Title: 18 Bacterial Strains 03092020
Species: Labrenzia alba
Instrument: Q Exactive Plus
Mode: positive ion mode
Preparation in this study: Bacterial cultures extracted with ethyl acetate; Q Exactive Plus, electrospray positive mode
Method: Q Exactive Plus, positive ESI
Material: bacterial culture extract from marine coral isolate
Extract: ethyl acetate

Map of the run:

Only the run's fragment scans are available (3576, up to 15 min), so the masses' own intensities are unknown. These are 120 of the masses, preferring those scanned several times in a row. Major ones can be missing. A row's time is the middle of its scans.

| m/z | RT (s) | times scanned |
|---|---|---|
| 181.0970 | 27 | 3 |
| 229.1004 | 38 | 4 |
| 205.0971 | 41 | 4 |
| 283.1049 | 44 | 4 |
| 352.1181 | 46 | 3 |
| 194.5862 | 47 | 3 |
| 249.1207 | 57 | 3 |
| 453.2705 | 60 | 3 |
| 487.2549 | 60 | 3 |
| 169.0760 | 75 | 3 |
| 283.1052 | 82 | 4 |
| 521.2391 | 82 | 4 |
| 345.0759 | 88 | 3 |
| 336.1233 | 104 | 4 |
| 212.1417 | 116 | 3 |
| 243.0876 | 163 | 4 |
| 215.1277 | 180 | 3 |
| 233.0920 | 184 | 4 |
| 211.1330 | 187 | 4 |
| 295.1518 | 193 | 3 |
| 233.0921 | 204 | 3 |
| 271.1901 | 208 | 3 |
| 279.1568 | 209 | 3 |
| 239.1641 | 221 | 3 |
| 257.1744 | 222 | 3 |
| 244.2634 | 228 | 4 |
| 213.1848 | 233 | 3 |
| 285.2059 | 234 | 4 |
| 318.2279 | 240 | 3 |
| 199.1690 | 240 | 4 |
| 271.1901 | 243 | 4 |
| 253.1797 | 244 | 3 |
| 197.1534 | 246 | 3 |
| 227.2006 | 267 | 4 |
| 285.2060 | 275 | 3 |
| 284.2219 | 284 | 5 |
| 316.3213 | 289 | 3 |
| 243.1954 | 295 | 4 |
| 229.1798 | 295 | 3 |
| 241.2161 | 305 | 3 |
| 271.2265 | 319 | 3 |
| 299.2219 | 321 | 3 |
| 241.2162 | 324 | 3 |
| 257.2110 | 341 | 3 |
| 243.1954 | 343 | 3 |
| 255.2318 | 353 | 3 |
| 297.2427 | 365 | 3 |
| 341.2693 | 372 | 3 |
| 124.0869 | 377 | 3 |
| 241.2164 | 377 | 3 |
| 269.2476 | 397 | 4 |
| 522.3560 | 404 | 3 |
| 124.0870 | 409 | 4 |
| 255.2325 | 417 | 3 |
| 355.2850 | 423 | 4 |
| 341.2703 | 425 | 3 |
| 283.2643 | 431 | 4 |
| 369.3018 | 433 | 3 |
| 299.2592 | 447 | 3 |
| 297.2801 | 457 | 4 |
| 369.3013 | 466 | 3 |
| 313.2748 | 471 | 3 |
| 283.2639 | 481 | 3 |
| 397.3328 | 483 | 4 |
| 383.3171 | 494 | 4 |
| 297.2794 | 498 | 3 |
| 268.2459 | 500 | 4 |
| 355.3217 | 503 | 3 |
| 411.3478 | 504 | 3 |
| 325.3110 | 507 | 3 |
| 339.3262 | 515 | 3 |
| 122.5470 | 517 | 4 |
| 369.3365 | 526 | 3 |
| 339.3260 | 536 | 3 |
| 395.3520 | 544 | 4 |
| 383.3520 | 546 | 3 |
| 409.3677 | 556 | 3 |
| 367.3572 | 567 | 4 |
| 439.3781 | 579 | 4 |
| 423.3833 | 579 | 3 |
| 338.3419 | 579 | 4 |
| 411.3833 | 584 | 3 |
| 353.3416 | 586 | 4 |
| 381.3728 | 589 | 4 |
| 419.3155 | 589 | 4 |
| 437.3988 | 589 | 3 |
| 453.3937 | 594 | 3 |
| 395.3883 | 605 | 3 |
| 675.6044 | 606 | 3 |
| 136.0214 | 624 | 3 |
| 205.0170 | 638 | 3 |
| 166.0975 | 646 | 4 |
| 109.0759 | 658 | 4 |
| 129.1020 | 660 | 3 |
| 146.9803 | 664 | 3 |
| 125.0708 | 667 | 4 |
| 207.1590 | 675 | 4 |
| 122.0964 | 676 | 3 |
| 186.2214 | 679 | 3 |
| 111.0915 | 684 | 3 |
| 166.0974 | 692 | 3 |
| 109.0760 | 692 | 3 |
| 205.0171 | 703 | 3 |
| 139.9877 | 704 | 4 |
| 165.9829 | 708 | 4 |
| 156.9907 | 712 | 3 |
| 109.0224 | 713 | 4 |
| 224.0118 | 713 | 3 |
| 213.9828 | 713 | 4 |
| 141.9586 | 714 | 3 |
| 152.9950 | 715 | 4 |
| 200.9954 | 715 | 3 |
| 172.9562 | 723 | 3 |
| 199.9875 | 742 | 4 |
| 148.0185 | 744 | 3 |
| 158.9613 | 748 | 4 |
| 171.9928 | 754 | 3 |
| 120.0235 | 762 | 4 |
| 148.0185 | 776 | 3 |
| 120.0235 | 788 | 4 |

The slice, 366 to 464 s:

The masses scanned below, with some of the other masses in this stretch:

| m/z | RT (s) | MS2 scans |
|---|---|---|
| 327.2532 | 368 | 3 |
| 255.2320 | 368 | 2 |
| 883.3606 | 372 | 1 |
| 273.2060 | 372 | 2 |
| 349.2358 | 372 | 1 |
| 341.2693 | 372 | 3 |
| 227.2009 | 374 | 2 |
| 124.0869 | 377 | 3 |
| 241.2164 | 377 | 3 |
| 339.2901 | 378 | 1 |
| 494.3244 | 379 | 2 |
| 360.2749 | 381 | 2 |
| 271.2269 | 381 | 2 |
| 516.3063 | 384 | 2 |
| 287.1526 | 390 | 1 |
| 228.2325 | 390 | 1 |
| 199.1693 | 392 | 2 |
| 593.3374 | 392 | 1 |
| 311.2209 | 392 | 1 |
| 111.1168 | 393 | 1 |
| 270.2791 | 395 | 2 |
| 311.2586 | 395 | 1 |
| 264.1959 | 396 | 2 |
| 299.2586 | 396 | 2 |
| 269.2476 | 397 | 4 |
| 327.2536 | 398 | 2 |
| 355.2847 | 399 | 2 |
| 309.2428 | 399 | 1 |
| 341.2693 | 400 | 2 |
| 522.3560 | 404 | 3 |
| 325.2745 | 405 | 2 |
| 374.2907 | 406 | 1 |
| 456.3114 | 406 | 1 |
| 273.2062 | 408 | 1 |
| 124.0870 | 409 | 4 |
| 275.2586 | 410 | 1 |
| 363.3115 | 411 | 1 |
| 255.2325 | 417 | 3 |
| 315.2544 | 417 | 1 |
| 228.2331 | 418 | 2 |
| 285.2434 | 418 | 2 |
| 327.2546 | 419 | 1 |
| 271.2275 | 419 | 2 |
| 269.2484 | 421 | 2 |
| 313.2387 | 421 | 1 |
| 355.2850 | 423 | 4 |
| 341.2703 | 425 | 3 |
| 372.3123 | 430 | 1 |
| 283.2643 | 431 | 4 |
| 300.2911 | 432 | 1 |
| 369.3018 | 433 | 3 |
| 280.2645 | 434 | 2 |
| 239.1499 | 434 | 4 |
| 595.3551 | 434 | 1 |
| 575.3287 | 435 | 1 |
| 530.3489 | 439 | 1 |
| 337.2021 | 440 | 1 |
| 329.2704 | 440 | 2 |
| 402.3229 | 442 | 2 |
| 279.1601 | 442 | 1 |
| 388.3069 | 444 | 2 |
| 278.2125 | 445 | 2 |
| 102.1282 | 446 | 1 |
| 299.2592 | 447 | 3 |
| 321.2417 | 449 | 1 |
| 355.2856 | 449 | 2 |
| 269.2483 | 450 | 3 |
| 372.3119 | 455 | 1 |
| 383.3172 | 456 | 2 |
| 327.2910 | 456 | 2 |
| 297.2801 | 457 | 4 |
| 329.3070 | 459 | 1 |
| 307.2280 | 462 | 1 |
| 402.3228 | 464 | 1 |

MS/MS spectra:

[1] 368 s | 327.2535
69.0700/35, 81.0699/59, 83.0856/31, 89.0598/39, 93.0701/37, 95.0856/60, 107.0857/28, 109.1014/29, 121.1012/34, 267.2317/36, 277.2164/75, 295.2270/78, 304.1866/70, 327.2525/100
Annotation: C19H35O4+; most likely C19H34O4 as [M+H]+. No structure assigned. Confidence 0.70.
Fragment ions:
  327.2525: C19H35O4+ (precursor)
  295.2270: C18H31O3+ (CH4O lost)
  277.2164: C18H29O2+
  267.2317: C17H31O2+ (C2H4O2 lost)
  121.1012: C9H13+
  109.1014: C8H13+
  107.0857: C8H11+
  95.0856: C7H11+
  93.0701: C7H9+
  83.0856: C6H11+
  81.0699: C6H9+
  69.0700: C5H9+

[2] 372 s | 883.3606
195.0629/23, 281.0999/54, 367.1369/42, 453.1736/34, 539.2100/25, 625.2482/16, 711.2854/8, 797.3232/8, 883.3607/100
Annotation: Tentative composition C40H60NaO20+. Confidence 0.89. Class: Carboxylic acids and derivatives.
Fragment ions:
  883.3607: C40H60NaO20+ (precursor)
  367.1369: C16H24NaO8+
  281.0999: C12H18NaO6+
  195.0629: C8H12NaO4+

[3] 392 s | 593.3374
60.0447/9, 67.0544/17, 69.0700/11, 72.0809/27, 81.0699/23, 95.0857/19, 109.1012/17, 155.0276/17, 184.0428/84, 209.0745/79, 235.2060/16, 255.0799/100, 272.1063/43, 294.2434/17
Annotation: Fragments with one fitting formula: 109.1012 C8H13+, 95.0857 C7H11+, 81.0699 C6H9+, 72.0809 C4H10N+, 69.0700 C5H9+, 67.0544 C5H7+, 60.0447 C2H6NO+. Formula candidates: C30H49N4O6S+, score 0.36. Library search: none.

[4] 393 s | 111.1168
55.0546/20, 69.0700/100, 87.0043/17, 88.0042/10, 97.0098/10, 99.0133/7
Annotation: C8H15+; most likely C8H16O as [M+H-H2O]+. No structure assigned. This scan alone may not settle the call. Confidence 0.74.
Fragment ions:
  69.0700: C5H9+ (C3H6 lost)
  55.0546: C4H7+ (C4H8 lost)

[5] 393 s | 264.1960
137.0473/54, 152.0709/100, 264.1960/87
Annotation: C16H26NO2+; most likely C16H25NO2 as [M+H]+. No structure assigned. Confidence 0.99. Class: Benzene and substituted derivatives.
Fragment ions:
  264.1960: C16H26NO2+ (precursor)
  152.0709: C8H10NO2+
  137.0473: C7H7NO2+•

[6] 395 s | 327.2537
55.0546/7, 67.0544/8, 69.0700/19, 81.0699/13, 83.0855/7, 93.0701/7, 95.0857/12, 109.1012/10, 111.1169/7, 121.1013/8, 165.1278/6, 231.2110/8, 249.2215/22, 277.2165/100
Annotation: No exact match. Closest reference: FA 18:1;O methyl ester ([M+H-H2O]+ 295.2632), shifted by +31.9898 (+O2). Ion formula C19H35O4+. The scaffold is a hypothesis.
Fragment ions:
  277.2165: C18H29O2+
  165.1278: C11H17O+
  121.1013: C9H13+
  111.1169: C8H15+
  109.1012: C8H13+
  95.0857: C7H11+
  93.0701: C7H9+
  83.0855: C6H11+
  81.0699: C6H9+
  69.0700: C5H9+
  67.0544: C5H7+
  55.0546: C4H7+

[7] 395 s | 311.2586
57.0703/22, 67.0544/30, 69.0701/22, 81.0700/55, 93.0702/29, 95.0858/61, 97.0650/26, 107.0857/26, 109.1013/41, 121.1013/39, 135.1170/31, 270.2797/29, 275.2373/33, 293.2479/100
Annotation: The ion is C19H35O3+. Confidence 1.00.
Fragment ions:
  293.2479: C19H33O2+ (H2O lost)
  275.2373: C19H31O+ (2 H2O lost)
  135.1170: C10H15+
  121.1013: C9H13+
  109.1013: C8H13+
  107.0857: C8H11+
  97.0650: C6H9O+
  95.0858: C7H11+
  93.0702: C7H9+
  81.0700: C6H9+
  69.0701: C5H9+
  67.0544: C5H7+
  57.0703: C4H9+

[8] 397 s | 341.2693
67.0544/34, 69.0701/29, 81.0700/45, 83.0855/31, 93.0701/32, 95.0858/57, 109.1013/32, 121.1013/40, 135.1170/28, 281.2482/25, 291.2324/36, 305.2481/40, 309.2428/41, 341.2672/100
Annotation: C20H37O4+; most likely C20H36O4 as [M+H]+. No structure assigned. Confidence 0.82.
Fragment ions:
  341.2672: C20H37O4+ (precursor)
  309.2428: C19H33O3+ (CH4O lost)
  305.2481: C20H33O2+ (2 H2O lost)
  291.2324: C19H31O2+
  281.2482: C18H33O2+ (C2H4O2 lost)
  135.1170: C10H15+
  121.1013: C9H13+
  109.1013: C8H13+
  95.0858: C7H11+
  93.0701: C7H9+
  83.0855: C6H11+
  81.0700: C6H9+
  69.0701: C5H9+
  67.0544: C5H7+
Ranked candidates for C20H36O4 [M+H]+:
  0.24 dimethyl (E)-octadec-9-enedioate, COC(=O)CCCCCCCC=CCCCCCCCC(=O)OC
  0.76 none of these

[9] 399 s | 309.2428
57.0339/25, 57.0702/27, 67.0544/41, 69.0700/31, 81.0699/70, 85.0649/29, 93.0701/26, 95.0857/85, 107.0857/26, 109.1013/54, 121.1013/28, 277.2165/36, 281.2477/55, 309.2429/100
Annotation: The ion is C19H33O3+. Confidence 1.00.
Fragment ions:
  309.2429: C19H33O3+ (precursor)
  281.2477: C18H33O2+ (CO lost)
  277.2165: C18H29O2+ (CH4O lost)
  121.1013: C9H13+
  109.1013: C8H13+
  107.0857: C8H11+
  95.0857: C7H11+
  93.0701: C7H9+
  85.0649: C5H9O+
  81.0699: C6H9+
  69.0700: C5H9+
  67.0544: C5H7+
  57.0702: C4H9+
  57.0339: C3H5O+

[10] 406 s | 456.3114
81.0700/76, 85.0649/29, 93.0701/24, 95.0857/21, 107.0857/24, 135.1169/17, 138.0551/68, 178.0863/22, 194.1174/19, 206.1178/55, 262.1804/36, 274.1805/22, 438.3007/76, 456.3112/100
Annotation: The ion is C28H42NO4+. Confidence 0.97.
Fragment ions:
  456.3112: C28H42NO4+ (precursor)
  438.3007: C28H40NO3+ (H2O lost)
  274.1805: C17H24NO2+
  262.1804: C16H24NO2+
  206.1178: C12H16NO2+
  194.1174: C11H16NO2+
  178.0863: C10H12NO2+
  138.0551: C7H8NO2+
  135.1169: C10H15+
  107.0857: C8H11+
  95.0857: C7H11+
  93.0701: C7H9+
  85.0649: C5H9O+
  81.0700: C6H9+

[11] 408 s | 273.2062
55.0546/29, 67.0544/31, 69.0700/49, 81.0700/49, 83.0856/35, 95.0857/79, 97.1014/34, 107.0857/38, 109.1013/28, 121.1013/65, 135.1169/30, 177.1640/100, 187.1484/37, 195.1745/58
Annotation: The ion is C15H29O4+. Confidence 1.00. Class: Fatty Acyls.
Fragment ions:
  195.1745: C13H23O+ (C2H6O3 lost)
  187.1484: C14H19+
  177.1640: C13H21+
  135.1169: C10H15+
  121.1013: C9H13+
  109.1013: C8H13+
  107.0857: C8H11+
  97.1014: C7H13+
  95.0857: C7H11+
  83.0856: C6H11+
  81.0700: C6H9+
  69.0700: C5H9+
  67.0544: C5H7+
  55.0546: C4H7+

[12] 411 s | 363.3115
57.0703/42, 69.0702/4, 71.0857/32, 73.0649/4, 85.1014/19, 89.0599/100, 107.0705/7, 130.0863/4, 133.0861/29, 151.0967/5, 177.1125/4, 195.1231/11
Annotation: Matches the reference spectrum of 3,6,9,12-Tetraoxatetracosan-1-ol. Formula C20H42O5, ion [M+H]+, structure CCCCCCCCCCCCOCCOCCOCCOCCO. Chain isomers are possible.
Fragment ions:
  195.1231: C8H19O5+
  151.0967: C6H15O4+
  107.0705: C4H11O3+
  85.1014: C6H13+
  73.0649: C4H9O+
  71.0857: C5H11+
  69.0702: C5H9+
  57.0703: C4H9+

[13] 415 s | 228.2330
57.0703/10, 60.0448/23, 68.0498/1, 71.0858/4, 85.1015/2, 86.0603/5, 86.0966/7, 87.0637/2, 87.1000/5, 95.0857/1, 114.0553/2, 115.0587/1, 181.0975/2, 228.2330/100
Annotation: C14H30NO+; most likely C14H29NO as [M+H]+. No structure assigned. This scan alone may not settle the call. Confidence 0.84.
Fragment ions:
  228.2330: C14H30NO+ (precursor)
  95.0857: C7H11+
  86.0966: C5H12N+
  86.0603: C4H8NO+
  85.1015: C6H13+
  71.0858: C5H11+
  68.0498: C4H6N+
  60.0448: C2H6NO+
  57.0703: C4H9+
Ranked candidates for C14H29NO [M+H]+:
  0.10 N-dodecylacetamide, CCCCCCCCCCCCNC(C)=O
  0.03 Tetradecanamide, CCCCCCCCCCCCCC(N)=O
  0.87 none of these

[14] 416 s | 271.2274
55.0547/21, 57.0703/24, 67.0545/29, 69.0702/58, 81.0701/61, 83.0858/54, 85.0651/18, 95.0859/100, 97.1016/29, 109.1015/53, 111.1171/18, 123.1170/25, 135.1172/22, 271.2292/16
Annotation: The ion is C16H31O3+. Confidence 1.00.
Fragment ions:
  271.2292: C16H31O3+ (precursor)
  135.1172: C10H15+
  123.1170: C9H15+
  111.1171: C8H15+
  109.1015: C8H13+
  97.1016: C7H13+
  95.0859: C7H11+
  85.0651: C5H9O+
  83.0858: C6H11+
  81.0701: C6H9+
  69.0702: C5H9+
  67.0545: C5H7+
  57.0703: C4H9+
  55.0547: C4H7+

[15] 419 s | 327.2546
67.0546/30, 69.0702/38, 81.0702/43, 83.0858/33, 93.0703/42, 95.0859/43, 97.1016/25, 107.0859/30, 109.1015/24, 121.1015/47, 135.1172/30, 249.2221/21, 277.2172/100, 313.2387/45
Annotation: C19H35O4+; most likely C19H34O4 as [M+H]+. No structure assigned. Confidence 0.87.
Fragment ions:
  313.2387: C18H33O4+ (CH2 lost)
  277.2172: C18H29O2+
  249.2221: C17H29O+ (C2H6O3 lost)
  135.1172: C10H15+
  121.1015: C9H13+
  109.1015: C8H13+
  107.0859: C8H11+
  97.1016: C7H13+
  95.0859: C7H11+
  93.0703: C7H9+
  83.0858: C6H11+
  81.0702: C6H9+
  69.0702: C5H9+
  67.0546: C5H7+

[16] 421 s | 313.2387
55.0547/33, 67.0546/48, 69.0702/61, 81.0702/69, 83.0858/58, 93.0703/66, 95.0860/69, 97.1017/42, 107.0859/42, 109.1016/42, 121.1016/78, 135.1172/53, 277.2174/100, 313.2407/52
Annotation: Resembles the [M+H-H2O]+ spectrum of FA 18:2;O3 (m/z 311.2217); the precursor differs by +H2. Ion formula C18H33O4+. Probably two more hydrogens (a reduced form); the site is not known. Treat the relationship as a lead only.
Fragment ions:
  313.2407: C18H33O4+ (precursor)
  277.2174: C18H29O2+ (2 H2O lost)
  135.1172: C10H15+
  121.1016: C9H13+
  109.1016: C8H13+
  107.0859: C8H11+
  97.1017: C7H13+
  95.0860: C7H11+
  93.0703: C7H9+
  83.0858: C6H11+
  81.0702: C6H9+
  69.0702: C5H9+
  67.0546: C5H7+
  55.0547: C4H7+

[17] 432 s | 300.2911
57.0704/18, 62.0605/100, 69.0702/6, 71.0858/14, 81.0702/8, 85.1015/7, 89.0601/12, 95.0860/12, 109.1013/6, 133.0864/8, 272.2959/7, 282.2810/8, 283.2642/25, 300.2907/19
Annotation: C18H37NO2, seen as [M+H]+. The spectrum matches Palmitoylethanolamide, CCCCCCCCCCCCCCCC(=O)NCCO (MSI level 2). Chain, branch and double-bond positions are not determined. Belongs to Organic acids and derivatives / Carboximidic acids and derivatives.
Fragment ions:
  300.2907: C18H38NO2+ (precursor)
  283.2642: C18H35O2+ (NH3 lost)
  109.1013: C8H13+
  95.0860: C7H11+
  85.1015: C6H13+
  81.0702: C6H9+
  71.0858: C5H11+
  69.0702: C5H9+
  62.0605: C2H8NO+
  57.0704: C4H9+

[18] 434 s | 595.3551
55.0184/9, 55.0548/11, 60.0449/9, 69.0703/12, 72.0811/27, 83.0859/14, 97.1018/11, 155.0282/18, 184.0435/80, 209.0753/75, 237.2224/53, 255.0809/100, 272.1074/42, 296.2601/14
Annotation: Fragments with one fitting formula: 97.1018 C7H13+, 83.0859 C6H11+, 72.0811 C4H10N+, 69.0703 C5H9+, 60.0449 C2H6NO+, 55.0548 C4H7+, 55.0184 C3H3O+. No confident formula. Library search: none.

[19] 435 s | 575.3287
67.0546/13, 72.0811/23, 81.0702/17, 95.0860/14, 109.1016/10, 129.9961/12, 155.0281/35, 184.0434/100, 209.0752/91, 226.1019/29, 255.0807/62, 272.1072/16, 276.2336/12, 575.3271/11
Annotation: Fragments with one fitting formula: 109.1016 C8H13+, 95.0860 C7H11+, 81.0702 C6H9+, 72.0811 C4H10N+, 67.0546 C5H7+. No confident formula. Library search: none.

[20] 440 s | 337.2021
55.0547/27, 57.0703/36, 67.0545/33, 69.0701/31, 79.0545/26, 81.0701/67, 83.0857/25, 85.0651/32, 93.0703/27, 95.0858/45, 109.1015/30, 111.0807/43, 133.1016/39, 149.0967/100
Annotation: C19H29O5+; most likely C19H28O5 as [M+H]+. No structure assigned. Confidence 0.91.
Fragment ions:
  149.0967: C10H13O+
  133.1016: C10H13+
  111.0807: C7H11O+
  109.1015: C8H13+
  95.0858: C7H11+
  93.0703: C7H9+
  85.0651: C5H9O+
  83.0857: C6H11+
  81.0701: C6H9+
  79.0545: C6H7+
  69.0701: C5H9+
  67.0545: C5H7+
  57.0703: C4H9+
  55.0547: C4H7+

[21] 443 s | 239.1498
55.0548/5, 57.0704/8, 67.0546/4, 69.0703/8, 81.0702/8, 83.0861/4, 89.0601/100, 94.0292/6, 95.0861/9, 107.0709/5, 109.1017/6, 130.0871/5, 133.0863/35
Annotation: [M+H]+ of C10H22O6, probably pentaethylene glycol, OCCOCCOCCOCCOCCO. Confidence 0.85. Class: Organooxygen compounds.
Fragment ions:
  133.0863: C6H13O3+ (*CCOCCOCCO)
  109.1017: C8H13+
  107.0709: C4H11O3+ (*OCCOCCO)
  95.0861: C7H11+
  89.0601: C4H9O2+ (*CCOCCO)
  83.0861: C6H11+
  81.0702: C6H9+
  69.0703: C5H9+
  67.0546: C5H7+
  57.0704: C4H9+
  55.0548: C4H7+
Ranked candidates for C10H22O6 [M+H]+:
  0.85 pentaethylene glycol, OCCOCCOCCOCCOCCO
  0.15 none of these

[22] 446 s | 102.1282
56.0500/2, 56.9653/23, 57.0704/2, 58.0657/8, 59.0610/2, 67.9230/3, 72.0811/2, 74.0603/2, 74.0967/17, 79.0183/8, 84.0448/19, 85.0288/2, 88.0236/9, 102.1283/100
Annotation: The ion is C6H16N+.

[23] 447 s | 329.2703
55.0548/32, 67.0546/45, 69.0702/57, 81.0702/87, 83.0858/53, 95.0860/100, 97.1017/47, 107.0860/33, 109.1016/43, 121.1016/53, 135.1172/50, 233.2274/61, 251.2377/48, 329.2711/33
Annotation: C19H37O4+; most likely C19H36O4 as [M+H]+. No structure assigned. Confidence 0.96. Class: Fatty Acyls.
Fragment ions:
  329.2711: C19H37O4+ (precursor)
  251.2377: C17H31O+ (C2H6O3 lost)
  233.2274: C17H29+
  135.1172: C10H15+
  121.1016: C9H13+
  109.1016: C8H13+
  107.0860: C8H11+
  97.1017: C7H13+
  95.0860: C7H11+
  83.0858: C6H11+
  81.0702: C6H9+
  69.0702: C5H9+
  67.0546: C5H7+
  55.0548: C4H7+

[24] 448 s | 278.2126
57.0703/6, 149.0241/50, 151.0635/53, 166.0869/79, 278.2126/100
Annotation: [M+H]+ of C17H27NO2, probably 2-Ethylhexyl 4-(dimethylamino)benzoate, CCCCC(CC)COC(=O)c1ccc(N(C)C)cc1. Confidence 0.81. Class: Benzene and substituted derivatives.
Fragment ions:
  278.2126: C17H28NO2+ (precursor)
  166.0869: C9H12NO2+ (*OC(=O)c1ccc(N(C)C)cc1)
  151.0635: C8H9NO2+•
  57.0703: C4H9+ (*CCCC)
Ranked candidates for C17H27NO2 [M+H]+:
  0.81 2-Ethylhexyl 4-(dimethylamino)benzoate, CCCCC(CC)COC(=O)c1ccc(N(C)C)cc1
  0.08 octyl 4-(dimethylamino)benzoate, CCCCCCCCOC(=O)c1ccc(N(C)C)cc1
  0.11 none of these

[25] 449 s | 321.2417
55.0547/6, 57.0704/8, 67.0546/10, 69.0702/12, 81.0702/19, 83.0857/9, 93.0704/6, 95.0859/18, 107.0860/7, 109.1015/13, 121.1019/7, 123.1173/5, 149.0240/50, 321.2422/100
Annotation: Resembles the [M+H-H2O]+ spectrum of FA 18:2;O (m/z 279.2319); the precursor differs by +C2H2O. Ion formula C20H33O3+. The scaffold is a hypothesis.
Fragment ions:
  321.2422: C20H33O3+ (precursor)
  123.1173: C9H15+
  121.1019: C9H13+
  109.1015: C8H13+
  107.0860: C8H11+
  95.0859: C7H11+
  93.0704: C7H9+
  83.0857: C6H11+
  81.0702: C6H9+
  69.0702: C5H9+
  67.0546: C5H7+
  57.0704: C4H9+
  55.0547: C4H7+

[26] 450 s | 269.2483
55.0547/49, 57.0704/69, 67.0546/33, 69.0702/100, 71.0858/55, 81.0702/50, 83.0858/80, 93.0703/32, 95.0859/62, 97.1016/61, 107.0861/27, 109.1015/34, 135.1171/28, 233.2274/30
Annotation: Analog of FA 16:1; mass difference +14.0157, +CH2. Likely C17H32O2, observed as [M+H]+. Reads as one more CH2 (methylated form or homolog). Treat the relationship as a lead only.
Fragment ions:
  233.2274: C17H29+ (2 H2O lost)
  135.1171: C10H15+
  109.1015: C8H13+
  107.0861: C8H11+
  97.1016: C7H13+
  95.0859: C7H11+
  93.0703: C7H9+
  83.0858: C6H11+
  81.0702: C6H9+
  71.0858: C5H11+
  69.0702: C5H9+
  67.0546: C5H7+
  57.0704: C4H9+
  55.0547: C4H7+

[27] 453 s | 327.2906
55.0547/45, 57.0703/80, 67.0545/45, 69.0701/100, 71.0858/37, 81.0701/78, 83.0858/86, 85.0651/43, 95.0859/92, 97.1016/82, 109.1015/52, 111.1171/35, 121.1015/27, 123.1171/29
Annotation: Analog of FA 18:1; mass difference +44.0262, +C2H4O. Likely C20H38O3, observed as [M+H]+. The formula is firmer than the structure.
Fragment ions:
  123.1171: C9H15+
  121.1015: C9H13+
  111.1171: C8H15+
  109.1015: C8H13+
  97.1016: C7H13+
  95.0859: C7H11+
  85.0651: C5H9O+
  83.0858: C6H11+
  81.0701: C6H9+
  71.0858: C5H11+
  69.0701: C5H9+
  67.0545: C5H7+
  57.0703: C4H9+
  55.0547: C4H7+

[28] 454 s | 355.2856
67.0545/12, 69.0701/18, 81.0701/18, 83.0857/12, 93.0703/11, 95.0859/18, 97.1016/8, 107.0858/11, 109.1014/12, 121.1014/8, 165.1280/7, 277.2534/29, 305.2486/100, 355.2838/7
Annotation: The ion is C21H39O4+. Confidence 1.00.
Fragment ions:
  355.2838: C21H39O4+ (precursor)
  305.2486: C20H33O2+
  277.2534: C19H33O+ (C2H6O3 lost)
  165.1280: C11H17O+
  121.1014: C9H13+
  109.1014: C8H13+
  107.0858: C8H11+
  97.1016: C7H13+
  95.0859: C7H11+
  93.0703: C7H9+
  83.0857: C6H11+
  81.0701: C6H9+
  69.0701: C5H9+
  67.0545: C5H7+

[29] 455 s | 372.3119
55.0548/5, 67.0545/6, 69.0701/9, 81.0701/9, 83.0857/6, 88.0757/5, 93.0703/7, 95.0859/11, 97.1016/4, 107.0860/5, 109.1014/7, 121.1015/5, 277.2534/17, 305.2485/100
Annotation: C21H42NO4+; most likely C21H38O4 as [M+NH4]+. No structure assigned. Confidence 0.97.
Fragment ions:
  305.2485: C20H33O2+
  277.2534: C19H33O+
  121.1015: C9H13+
  109.1014: C8H13+
  107.0860: C8H11+
  97.1016: C7H13+
  95.0859: C7H11+
  93.0703: C7H9+
  83.0857: C6H11+
  81.0701: C6H9+
  69.0701: C5H9+
  67.0545: C5H7+
  55.0548: C4H7+

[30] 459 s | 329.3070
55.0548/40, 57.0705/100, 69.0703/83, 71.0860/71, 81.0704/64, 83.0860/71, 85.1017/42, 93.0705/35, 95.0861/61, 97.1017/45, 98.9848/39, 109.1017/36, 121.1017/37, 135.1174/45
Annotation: Fragments with one fitting formula: 121.1017 C9H13+, 109.1017 C8H13+, 97.1017 C7H13+, 95.0861 C7H11+, 93.0705 C7H9+, 85.1017 C6H13+, 83.0860 C6H11+, 81.0704 C6H9+, 71.0860 C5H11+, 69.0703 C5H9+, 57.0705 C4H9+, 55.0548 C4H7+. No confident formula. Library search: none.

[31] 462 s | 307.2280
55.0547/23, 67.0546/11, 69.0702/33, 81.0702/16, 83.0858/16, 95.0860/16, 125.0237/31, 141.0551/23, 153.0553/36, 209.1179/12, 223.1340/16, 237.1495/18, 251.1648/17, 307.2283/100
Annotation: The ion is C19H31O3+. Confidence 0.99.
Fragment ions:
  307.2283: C19H31O3+ (precursor)
  251.1648: C15H23O3+ (C4H8 lost)
  237.1495: C14H21O3+ (C5H10 lost)
  209.1179: C12H17O3+ (C7H14 lost)
  153.0553: C8H9O3+
  141.0551: C7H9O3+
  125.0237: C6H5O3+
  95.0860: C7H11+
  83.0858: C6H11+
  81.0702: C6H9+
  69.0702: C5H9+
  67.0546: C5H7+
  55.0547: C4H7+

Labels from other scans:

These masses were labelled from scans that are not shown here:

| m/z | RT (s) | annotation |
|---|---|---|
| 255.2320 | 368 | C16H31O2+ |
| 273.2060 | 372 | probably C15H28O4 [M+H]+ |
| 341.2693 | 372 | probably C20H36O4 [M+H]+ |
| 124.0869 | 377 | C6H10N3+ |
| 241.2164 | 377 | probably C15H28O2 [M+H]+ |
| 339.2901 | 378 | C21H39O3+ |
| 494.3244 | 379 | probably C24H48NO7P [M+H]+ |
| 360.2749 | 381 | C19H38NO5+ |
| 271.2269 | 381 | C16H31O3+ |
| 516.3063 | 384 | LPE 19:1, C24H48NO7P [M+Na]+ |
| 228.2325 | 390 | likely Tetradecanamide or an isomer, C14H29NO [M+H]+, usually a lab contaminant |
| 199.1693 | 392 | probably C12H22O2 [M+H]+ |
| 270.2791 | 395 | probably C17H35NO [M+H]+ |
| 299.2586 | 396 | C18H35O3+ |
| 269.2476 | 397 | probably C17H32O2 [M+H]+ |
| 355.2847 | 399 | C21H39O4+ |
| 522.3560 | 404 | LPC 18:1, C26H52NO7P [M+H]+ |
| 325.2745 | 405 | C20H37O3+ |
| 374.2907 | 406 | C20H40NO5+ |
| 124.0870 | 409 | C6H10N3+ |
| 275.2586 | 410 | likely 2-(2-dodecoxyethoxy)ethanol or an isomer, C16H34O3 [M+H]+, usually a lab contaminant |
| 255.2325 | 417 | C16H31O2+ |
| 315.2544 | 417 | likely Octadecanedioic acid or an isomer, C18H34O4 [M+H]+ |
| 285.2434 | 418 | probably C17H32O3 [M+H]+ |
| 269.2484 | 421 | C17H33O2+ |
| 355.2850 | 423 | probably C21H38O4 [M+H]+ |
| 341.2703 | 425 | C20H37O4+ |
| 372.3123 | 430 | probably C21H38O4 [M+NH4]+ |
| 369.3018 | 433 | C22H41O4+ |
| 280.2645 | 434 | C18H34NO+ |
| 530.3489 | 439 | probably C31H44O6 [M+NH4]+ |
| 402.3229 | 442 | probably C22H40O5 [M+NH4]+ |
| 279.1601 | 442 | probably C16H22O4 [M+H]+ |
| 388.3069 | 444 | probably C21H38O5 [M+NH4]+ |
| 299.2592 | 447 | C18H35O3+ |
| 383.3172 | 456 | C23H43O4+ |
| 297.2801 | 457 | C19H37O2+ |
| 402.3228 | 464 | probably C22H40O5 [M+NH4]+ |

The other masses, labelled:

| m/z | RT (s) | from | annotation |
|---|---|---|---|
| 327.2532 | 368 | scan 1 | probably C19H34O4 [M+H]+ |
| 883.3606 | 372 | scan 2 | tentatively C40H60NaO20+ |
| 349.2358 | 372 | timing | probably [M+Na]+ of the molecule that gives 327.2532 (C19H34O4) |
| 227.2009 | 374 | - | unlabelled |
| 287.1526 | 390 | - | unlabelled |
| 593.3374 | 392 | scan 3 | unlabelled |
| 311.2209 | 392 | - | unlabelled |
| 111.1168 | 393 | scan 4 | probably C8H16O [M+H-H2O]+ |
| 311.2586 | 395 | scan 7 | C19H35O3+ |
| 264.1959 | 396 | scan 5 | probably C16H25NO2 [M+H]+ |
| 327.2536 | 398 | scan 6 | C19H35O4+ |
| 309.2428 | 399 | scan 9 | C19H33O3+ |
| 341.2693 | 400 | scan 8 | probably C20H36O4 [M+H]+ |
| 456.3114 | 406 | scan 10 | C28H42NO4+ |
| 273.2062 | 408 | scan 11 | C15H29O4+ |
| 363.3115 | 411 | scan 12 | putatively 3,6,9,12-Tetraoxatetracosan-1-ol or an isomer, C20H42O5 [M+H]+, usually a lab contaminant |
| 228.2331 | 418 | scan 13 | probably C14H29NO [M+H]+ |
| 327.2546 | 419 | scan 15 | probably C19H34O4 [M+H]+ |
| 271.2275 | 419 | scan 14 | C16H31O3+ |
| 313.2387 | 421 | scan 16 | C18H33O4+ |
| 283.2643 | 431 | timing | probably [M+H-NH3]+ of the molecule that gives 300.2911 (putatively Palmitoylethanolamide or an isomer) |
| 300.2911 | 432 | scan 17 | putatively Palmitoylethanolamide or an isomer, C18H37NO2 [M+H]+ |
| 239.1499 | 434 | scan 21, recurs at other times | likely pentaethylene glycol, C10H22O6 [M+H]+, usually a lab contaminant (perhaps background, or a peak's tail) |
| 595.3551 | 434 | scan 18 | unlabelled |
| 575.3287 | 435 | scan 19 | unlabelled |
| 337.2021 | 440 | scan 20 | probably C19H28O5 [M+H]+ |
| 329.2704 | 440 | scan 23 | probably C19H36O4 [M+H]+ |
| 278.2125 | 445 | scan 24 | likely 2-Ethylhexyl 4-(dimethylamino)benzoate, C17H27NO2 [M+H]+ |
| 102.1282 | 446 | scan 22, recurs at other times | probably C6H16N+ (perhaps background, or a peak's tail) |
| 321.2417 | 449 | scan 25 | C20H33O3+ |
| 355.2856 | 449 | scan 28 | C21H39O4+ |
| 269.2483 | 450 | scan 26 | probably C17H32O2 [M+H]+ |
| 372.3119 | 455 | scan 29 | probably C21H38O4 [M+NH4]+ |
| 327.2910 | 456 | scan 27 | probably C20H38O3 [M+H]+ |
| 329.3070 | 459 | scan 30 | unlabelled |
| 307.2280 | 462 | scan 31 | C19H31O3+ |

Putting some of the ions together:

- At 368 s, 2 masses probably come from one molecule, C19H34O4: 327.2532 [M+H]+ and 349.2358 [M+Na]+.
- At 432 s, 2 masses probably come from one molecule, putatively Palmitoylethanolamide or an isomer (C18H37NO2): 300.2911 [M+H]+ and 283.2643 [M+H-NH3]+.